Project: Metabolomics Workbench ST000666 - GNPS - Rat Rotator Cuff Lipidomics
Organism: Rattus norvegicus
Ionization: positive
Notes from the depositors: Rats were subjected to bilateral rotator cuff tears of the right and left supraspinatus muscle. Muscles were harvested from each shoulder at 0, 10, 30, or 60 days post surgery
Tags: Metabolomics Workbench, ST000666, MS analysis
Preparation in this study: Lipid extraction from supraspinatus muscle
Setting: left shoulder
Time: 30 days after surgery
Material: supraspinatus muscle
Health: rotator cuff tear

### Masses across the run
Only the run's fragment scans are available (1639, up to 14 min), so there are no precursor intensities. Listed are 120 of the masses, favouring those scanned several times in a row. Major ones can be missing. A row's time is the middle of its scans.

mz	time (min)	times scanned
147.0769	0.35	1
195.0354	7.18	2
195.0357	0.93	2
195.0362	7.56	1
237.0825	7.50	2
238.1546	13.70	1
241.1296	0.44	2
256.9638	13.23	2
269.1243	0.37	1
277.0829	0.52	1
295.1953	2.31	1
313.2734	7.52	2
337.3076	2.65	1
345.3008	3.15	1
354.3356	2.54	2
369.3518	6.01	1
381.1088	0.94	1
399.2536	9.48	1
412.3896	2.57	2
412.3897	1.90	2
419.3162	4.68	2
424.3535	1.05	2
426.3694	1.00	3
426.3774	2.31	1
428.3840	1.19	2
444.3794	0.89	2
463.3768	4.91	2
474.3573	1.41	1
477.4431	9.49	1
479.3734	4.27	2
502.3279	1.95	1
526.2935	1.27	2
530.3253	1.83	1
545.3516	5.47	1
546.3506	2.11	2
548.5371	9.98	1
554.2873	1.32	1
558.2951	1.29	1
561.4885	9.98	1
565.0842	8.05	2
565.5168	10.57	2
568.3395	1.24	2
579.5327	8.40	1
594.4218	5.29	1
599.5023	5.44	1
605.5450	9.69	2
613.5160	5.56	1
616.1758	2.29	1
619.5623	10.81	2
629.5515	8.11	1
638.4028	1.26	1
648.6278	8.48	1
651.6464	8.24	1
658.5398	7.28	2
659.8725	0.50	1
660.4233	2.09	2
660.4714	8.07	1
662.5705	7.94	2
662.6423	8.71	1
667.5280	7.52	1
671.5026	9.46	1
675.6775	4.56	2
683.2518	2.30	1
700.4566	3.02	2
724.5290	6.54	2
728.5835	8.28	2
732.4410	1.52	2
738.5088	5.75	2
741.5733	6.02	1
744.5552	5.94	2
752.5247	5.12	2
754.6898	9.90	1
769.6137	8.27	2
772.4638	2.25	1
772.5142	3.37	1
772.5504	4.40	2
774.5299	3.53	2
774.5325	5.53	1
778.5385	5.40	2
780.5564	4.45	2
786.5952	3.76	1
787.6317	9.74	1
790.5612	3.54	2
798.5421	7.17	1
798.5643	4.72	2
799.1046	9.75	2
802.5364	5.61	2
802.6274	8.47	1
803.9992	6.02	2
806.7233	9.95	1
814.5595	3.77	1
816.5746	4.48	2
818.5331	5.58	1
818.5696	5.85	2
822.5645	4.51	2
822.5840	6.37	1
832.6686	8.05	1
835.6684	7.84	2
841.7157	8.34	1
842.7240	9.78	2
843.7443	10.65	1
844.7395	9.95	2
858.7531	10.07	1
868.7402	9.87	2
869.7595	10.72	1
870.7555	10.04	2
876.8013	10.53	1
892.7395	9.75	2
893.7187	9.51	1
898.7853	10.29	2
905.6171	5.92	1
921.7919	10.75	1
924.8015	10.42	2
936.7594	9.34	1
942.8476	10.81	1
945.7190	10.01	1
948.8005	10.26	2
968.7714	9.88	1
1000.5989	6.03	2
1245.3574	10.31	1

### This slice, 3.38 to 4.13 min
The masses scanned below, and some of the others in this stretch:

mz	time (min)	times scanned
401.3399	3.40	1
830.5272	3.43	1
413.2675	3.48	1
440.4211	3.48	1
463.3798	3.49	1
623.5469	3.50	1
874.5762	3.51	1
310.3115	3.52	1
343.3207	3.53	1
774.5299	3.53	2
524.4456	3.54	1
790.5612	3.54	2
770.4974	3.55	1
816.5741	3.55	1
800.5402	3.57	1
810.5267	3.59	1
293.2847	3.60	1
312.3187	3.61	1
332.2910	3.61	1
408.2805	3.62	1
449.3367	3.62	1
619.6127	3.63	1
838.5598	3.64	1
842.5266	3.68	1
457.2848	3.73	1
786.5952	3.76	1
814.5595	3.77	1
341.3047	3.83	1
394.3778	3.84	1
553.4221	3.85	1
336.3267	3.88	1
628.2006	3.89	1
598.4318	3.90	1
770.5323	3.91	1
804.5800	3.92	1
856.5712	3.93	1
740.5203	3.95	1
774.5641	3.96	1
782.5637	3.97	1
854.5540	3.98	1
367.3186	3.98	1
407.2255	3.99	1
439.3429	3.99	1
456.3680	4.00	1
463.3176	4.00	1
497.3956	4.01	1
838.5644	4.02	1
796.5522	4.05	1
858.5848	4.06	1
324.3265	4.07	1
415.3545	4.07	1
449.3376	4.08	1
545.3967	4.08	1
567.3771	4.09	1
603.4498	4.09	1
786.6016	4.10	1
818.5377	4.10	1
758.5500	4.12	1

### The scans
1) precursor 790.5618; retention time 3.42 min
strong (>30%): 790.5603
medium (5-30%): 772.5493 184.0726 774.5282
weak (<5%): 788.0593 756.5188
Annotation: Best ion formula, uncertain: C42H81NO10P+.
Peaks:
  772.5493 = C42H79NO9P+
  774.5282 = C41H77NO10P+
  790.5603 = C42H81NO10P+ (precursor)

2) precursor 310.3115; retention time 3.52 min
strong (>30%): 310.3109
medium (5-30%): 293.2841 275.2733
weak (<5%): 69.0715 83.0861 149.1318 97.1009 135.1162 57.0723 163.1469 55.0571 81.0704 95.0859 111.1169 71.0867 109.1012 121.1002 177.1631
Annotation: The ion is C20H40NO+.
Peaks:
  81.0704 = C6H9+
  83.0861 = C6H11+
  95.0859 = C7H11+
  97.1009 = C7H13+
  109.1012 = C8H13+
  111.1169 = C8H15+
  121.1002 = C9H13+
  135.1162 = C10H15+
  149.1318 = C11H17+
  275.2733 = C20H35+
  293.2841 = C20H37O+
  310.3109 = C20H40NO+ (precursor)

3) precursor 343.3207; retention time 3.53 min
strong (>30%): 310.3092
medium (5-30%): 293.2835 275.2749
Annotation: Best ion formula, uncertain: C21H43O3+. Much of the strong signal is not assigned to this ion.

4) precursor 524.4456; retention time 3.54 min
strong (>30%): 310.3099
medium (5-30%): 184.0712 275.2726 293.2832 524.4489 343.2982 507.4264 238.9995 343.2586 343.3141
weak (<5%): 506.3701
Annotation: Candidate ion formulas, none certain: C35H58NO2+, score 0.67. Assuming C35H58NO2+: fragment formulas: 343.2982 C24H39O+, 310.3099 C20H40NO+, 293.2832 C20H37O+, 275.2726 C20H35+.

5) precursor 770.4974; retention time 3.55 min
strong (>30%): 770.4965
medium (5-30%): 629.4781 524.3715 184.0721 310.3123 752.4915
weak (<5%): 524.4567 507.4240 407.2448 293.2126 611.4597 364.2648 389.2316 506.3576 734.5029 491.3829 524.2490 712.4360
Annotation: Best ion formula, uncertain: C41H73NO10P+.
Peaks:
  293.2126 = C18H29O3+
  310.3123 = C20H40NO+
  364.2648 = C25H34NO+
  407.2448 = C23H35O6+
  507.4240 = C28H59O7+
  524.3715 = C26H55NO7P+
  611.4597 = C39H64O3P+
  629.4781 = C39H65O6+
  770.4965 = C41H73NO10P+ (precursor)

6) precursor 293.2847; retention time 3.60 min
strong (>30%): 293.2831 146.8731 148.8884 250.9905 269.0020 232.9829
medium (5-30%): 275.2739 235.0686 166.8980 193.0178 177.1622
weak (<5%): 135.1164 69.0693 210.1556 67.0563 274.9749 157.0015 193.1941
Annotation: Mass differences fit H2O to 275.2739. By mass alone: 135.1164 C10H15+.

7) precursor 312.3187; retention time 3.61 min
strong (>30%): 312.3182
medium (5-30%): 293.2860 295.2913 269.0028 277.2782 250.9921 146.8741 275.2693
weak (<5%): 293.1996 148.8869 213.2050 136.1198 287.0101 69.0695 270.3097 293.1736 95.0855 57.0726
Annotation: Mass differences fit NH3 to 295.2913. By mass alone: 95.0855 C7H11+, 69.0695 C5H9+.

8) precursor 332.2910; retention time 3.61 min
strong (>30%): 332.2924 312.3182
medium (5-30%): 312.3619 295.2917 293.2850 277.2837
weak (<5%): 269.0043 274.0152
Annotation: Best ion formula, uncertain: C20H39NNaO+. Another ion of the same compound would help confirm this.

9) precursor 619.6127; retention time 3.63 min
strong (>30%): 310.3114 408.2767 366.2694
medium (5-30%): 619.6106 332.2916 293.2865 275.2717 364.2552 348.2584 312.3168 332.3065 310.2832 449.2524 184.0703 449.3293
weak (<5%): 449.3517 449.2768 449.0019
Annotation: The ion is C40H79N2O2+. A better scan would help confirm this.

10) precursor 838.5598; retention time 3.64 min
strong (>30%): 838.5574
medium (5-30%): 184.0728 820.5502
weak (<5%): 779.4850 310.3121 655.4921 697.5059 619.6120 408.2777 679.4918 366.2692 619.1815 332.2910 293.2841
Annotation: C46H81NO10P+; most likely C46H80NO10P as [M+H]+. No structure assigned. Class: Glycerophospholipids.
Peaks:
  293.2841 = C20H37O+
  310.3121 = C20H40NO+
  408.2777 = C24H41O3P+•
  697.5059 = C43H69O7+
  779.4850 = C43H72O10P+
  820.5502 = C46H79NO9P+
  838.5574 = C46H81NO10P+ (precursor)

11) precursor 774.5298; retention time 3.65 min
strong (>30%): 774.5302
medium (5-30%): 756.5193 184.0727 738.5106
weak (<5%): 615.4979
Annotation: Mass differences fit H2O to 756.5193, 2 H2O to 738.5106.

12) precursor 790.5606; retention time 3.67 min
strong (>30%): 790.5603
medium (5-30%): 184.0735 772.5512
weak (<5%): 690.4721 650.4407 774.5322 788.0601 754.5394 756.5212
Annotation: Best ion formula, uncertain: C42H81NO10P+.
Peaks:
  650.4407 = C33H65NO9P+
  690.4721 = C36H69NO9P+
  754.5394 = C42H77NO8P+
  772.5512 = C42H79NO9P+
  774.5322 = C41H77NO10P+
  790.5603 = C42H81NO10P+ (precursor)

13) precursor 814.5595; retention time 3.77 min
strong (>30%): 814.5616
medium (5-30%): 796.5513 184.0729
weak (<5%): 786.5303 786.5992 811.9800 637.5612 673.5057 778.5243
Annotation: Best ion formula, uncertain: C44H81NO10P+.
Peaks:
  673.5057 = C41H69O7+
  786.5303 = C42H77NO10P+
  796.5513 = C44H79NO9P+
  814.5616 = C44H81NO10P+ (precursor)

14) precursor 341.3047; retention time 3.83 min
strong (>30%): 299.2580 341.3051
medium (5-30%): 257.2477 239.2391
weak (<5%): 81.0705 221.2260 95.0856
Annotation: Candidate ion formulas, none certain: C21H41O3+, score 0.83. Assuming C21H41O3+: assigned ions: 299.2580 C18H35O3+, 257.2477 C16H33O2+, 81.0705 C6H9+. Mass differences fit C3H6 to 299.2580.

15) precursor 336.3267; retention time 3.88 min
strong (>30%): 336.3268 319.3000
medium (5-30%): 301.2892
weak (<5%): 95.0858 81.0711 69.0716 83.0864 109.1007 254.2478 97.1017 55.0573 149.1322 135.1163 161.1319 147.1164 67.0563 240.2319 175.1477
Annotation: The ion is C22H42NO+.
Peaks:
  83.0864 = C6H11+
  95.0858 = C7H11+
  109.1007 = C8H13+
  254.2478 = C16H32NO+
  301.2892 = C22H37+
  319.3000 = C22H39O+
  336.3268 = C22H42NO+ (precursor)

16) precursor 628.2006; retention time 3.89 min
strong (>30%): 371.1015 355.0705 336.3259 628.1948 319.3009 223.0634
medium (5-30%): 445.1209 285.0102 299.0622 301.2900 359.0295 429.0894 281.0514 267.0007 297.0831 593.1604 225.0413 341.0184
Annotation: Reads as siloxane background ion.

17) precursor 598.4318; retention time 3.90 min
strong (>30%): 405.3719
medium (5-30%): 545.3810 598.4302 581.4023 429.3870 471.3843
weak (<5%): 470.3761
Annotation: C33H60NO8+; most likely C33H56O8 as [M+NH4]+. No structure assigned.
Structure candidates for C33H56O8 [M+NH4]+, most likely first:
  21% CCCCCCCCCCCCCCCCCCCCCc1cc(O)cc(OC2OC(C(=O)O)C(O)C(O)C2O)c1 (in silico)
  79% none of these
Peaks:
  405.3719 = C27H49O2+
  471.3843 = C31H51O3+
  545.3810 = C33H53O6+
  581.4023 = C33H57O8+
  598.4302 = C33H60NO8+ (precursor)

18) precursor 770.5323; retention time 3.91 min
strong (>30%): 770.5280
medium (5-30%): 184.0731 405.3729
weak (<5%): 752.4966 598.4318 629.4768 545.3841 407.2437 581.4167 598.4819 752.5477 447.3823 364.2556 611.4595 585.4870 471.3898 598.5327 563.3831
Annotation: Likely the lipid PC 34:4;O (C42H76NO9P, [M+H]+).
Peaks:
  405.3729 = C27H49O2+
  407.2437 = C23H35O6+
  447.3823 = C29H51O3+
  581.4167 = C30H62O8P+
  585.4870 = C38H65O4+
  611.4595 = C39H64O3P+
  752.4966 = C42H73O9P+•
  770.5280 = C42H77NO9P+ (precursor)

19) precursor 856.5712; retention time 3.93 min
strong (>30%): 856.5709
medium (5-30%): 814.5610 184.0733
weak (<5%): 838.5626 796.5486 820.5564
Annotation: Mass differences fit H2O to 838.5626, C2H2O to 814.5610, C2H4O2 to 796.5486.

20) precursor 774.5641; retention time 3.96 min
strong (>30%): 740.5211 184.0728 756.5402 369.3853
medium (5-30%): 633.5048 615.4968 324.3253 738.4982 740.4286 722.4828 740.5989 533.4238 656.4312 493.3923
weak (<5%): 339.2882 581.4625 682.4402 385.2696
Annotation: C42H81NO9P+; most likely C42H80NO9P as [M+H]+. No structure assigned.
Peaks:
  324.3253 = C21H42NO+
  339.2882 = C21H39O3+
  615.4968 = C39H67O5+
  740.5211 = C41H75NO8P+

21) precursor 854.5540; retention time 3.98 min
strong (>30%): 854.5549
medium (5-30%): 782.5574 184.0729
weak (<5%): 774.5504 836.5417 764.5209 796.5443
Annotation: C46H81NO11P+; most likely C46H80NO11P as [M+H]+. No structure assigned.

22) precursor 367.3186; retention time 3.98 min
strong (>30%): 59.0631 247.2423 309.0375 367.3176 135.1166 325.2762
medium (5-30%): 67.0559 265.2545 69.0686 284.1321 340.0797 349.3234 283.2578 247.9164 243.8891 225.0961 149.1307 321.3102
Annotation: Best ion formula, uncertain: C23H43O3+. A better scan would help confirm this. Much of the strong signal is not assigned to this ion.

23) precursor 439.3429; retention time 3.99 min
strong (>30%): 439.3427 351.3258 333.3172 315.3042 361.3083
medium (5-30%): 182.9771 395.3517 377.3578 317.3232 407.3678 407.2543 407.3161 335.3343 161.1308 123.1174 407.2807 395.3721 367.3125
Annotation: [M+H]+ of C26H46O5; a weak lead is CCCCCCCCCCCCCCCCCC=C1CC(CO)(COC(C)=O)OC1=O or something close to it. A better scan would help confirm this.
Structure candidates for C26H46O5 [M+H]+, most likely first:
  37% CCCCCCCCCCCCCCCCCC=C1CC(CO)(COC(C)=O)OC1=O
  63% none of these
Peaks:
  123.1174 = C9H15+
  315.3042 = C23H39+
  333.3172 = C23H41O+
  351.3258 = C23H43O2+
  361.3083 = C24H41O2+
  395.3517 = C25H47O3+
  407.3161 = C25H43O4+
  439.3427 = C26H47O5+ (precursor)

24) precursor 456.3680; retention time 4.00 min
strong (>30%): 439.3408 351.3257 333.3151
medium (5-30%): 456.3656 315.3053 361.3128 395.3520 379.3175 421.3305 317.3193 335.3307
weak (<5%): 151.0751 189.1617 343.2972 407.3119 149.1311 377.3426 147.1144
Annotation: Appears at about the same time as scan 23, and the two masses fit one molecule, C26H46O5, as [M+H]+ there and [M+NH4]+ here. So this ion is probably C26H50NO5+.
Peaks:
  151.0751 = C9H11O2+
  315.3053 = C23H39+
  317.3193 = C23H41+
  333.3151 = C23H41O+
  335.3307 = C23H43O+
  351.3257 = C23H43O2+
  395.3520 = C25H47O3+
  421.3305 = C26H45O4+
  439.3408 = C26H47O5+
  456.3656 = C26H50NO5+ (precursor)

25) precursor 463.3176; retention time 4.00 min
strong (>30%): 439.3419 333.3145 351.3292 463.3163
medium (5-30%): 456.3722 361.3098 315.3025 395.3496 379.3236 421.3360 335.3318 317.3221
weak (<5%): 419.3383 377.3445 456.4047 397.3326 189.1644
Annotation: Best ion formula, uncertain: C29H44NaO3+. Another ion of the same compound would help confirm this.

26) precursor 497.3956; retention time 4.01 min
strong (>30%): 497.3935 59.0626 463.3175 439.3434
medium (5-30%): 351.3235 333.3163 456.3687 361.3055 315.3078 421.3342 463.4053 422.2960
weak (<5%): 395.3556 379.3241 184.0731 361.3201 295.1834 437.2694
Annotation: The ion is C28H53N2O5+. Another ion of the same compound would help confirm this.

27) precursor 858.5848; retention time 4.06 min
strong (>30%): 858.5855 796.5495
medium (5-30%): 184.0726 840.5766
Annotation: C46H85NO11P+; most likely C46H84NO11P as [M+H]+. No structure assigned.
Structure candidates for C46H84NO11P [M+H]+, most likely first:
  9% CCCCCCCCCCCCCCCCCC(=O)OCC(COP(=O)([O-])OCC[N+](C)(C)C)OC(=O)CCCC=CCC1C2CC(OO2)C1C=CC(O)CCCCC
  4% CCC=CCC(O)C=CC1OC(O)CC(O)C1CC=CCCCC(=O)OC(COCCCCCCCCC=CCCCCCCCC)COP(=O)([O-])OCC[N+](C)(C)C
  4% CCCCCCCCC=CCCCCCCCCOCC(COP(=O)([O-])OCC[N+](C)(C)C)OC(=O)CCCC=CCC1C2CC(OO2)C1C=CC(CCCCC)OO
  83% none of these
Peaks:
  796.5495 = C44H79NO9P+
  840.5766 = C46H83NO10P+
  858.5855 = C46H85NO11P+ (precursor)

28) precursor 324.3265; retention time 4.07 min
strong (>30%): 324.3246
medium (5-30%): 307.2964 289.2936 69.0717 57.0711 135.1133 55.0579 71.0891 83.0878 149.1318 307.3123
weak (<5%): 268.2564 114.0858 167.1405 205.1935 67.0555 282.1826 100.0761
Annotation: Best ion formula, uncertain: C21H42NO+.

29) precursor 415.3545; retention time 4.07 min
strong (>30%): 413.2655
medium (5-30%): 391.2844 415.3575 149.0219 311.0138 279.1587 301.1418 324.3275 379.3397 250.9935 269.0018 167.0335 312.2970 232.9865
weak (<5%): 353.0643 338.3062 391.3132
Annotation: Best ion formula, uncertain: C28H47O2+. A better scan would help confirm this. Much of the strong signal is not assigned to this ion.

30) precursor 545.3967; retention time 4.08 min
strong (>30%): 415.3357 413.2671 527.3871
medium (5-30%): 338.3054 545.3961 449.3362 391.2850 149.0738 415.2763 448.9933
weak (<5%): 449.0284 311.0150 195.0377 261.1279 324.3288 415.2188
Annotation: Best ion formula, uncertain: C29H57N2O5S+. A better scan would help confirm this.
Peaks:
  149.0738 = C5H13N2OS+
  338.3054 = C21H40NO2+
  415.3357 = C23H47N2O2S+
  449.3362 = C26H45N2O4+
  527.3871 = C29H55N2O4S+
  545.3961 = C29H57N2O5S+ (precursor)

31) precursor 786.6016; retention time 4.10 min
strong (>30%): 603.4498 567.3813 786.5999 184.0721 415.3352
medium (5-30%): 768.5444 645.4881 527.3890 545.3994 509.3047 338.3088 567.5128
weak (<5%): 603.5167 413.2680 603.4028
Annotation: Best ion formula, uncertain: C44H85NO8P+.

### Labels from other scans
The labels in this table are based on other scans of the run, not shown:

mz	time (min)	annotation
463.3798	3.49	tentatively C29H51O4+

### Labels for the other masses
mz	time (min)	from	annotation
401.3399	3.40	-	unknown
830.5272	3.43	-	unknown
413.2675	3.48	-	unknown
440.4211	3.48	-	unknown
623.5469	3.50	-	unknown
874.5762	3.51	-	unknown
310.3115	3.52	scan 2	C20H40NO+
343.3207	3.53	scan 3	tentatively C21H43O3+ (the spectrum may be mixed)
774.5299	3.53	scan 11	unknown
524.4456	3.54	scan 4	unknown
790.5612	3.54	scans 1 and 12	tentatively C42H81NO10P+
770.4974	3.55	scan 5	tentatively C41H73NO10P+
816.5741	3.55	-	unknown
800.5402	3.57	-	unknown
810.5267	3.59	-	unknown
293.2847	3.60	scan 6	unknown
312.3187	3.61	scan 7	unknown
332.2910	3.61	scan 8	tentatively C20H39NNaO+
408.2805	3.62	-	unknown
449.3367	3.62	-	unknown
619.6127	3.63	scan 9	probably C40H79N2O2+
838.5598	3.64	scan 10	probably C46H80NO10P [M+H]+
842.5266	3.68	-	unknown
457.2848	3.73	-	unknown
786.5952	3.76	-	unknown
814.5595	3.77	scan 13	tentatively C44H81NO10P+
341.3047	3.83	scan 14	unknown
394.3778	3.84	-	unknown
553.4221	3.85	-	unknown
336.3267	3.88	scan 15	C22H42NO+
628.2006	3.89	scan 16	probably a siloxane background ion
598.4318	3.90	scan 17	probably C33H56O8 [M+NH4]+
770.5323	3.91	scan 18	likely PC 34:4;O, C42H76NO9P [M+H]+
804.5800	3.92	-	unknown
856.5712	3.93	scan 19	unknown
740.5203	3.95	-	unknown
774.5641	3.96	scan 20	probably C42H80NO9P [M+H]+
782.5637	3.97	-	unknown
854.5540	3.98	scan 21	probably C46H80NO11P [M+H]+
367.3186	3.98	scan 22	tentatively C23H43O3+ (the spectrum may be mixed)
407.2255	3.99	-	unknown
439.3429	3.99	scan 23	tentatively CCCCCCCCCCCCCCCCCC=C1CC(CO)(COC(C)=O)OC1=O or an isomer, C26H46O5 [M+H]+
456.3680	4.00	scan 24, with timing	probably [M+NH4]+ of the molecule that gives 439.3429 (tentatively CCCCCCCCCCCCCCCCCC=C1CC(CO)(COC(C)=O)OC1=O or an isomer)
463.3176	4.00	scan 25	tentatively C29H44NaO3+
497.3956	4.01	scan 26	probably C28H53N2O5+
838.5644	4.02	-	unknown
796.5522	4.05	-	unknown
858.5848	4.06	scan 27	probably C46H84NO11P [M+H]+
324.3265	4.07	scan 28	tentatively C21H42NO+
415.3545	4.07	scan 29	tentatively C28H47O2+ (the spectrum may be mixed)
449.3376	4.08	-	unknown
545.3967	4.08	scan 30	tentatively C29H57N2O5S+
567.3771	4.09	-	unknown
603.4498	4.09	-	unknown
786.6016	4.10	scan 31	tentatively C44H85NO8P+
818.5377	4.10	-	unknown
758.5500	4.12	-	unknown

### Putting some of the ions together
- At 3.99 min, 2 masses probably come from one molecule, tentatively CCCCCCCCCCCCCCCCCC=C1CC(CO)(COC(C)=O)OC1=O or an isomer (C26H46O5): 439.3429 [M+H]+ and 456.3680 [M+NH4]+.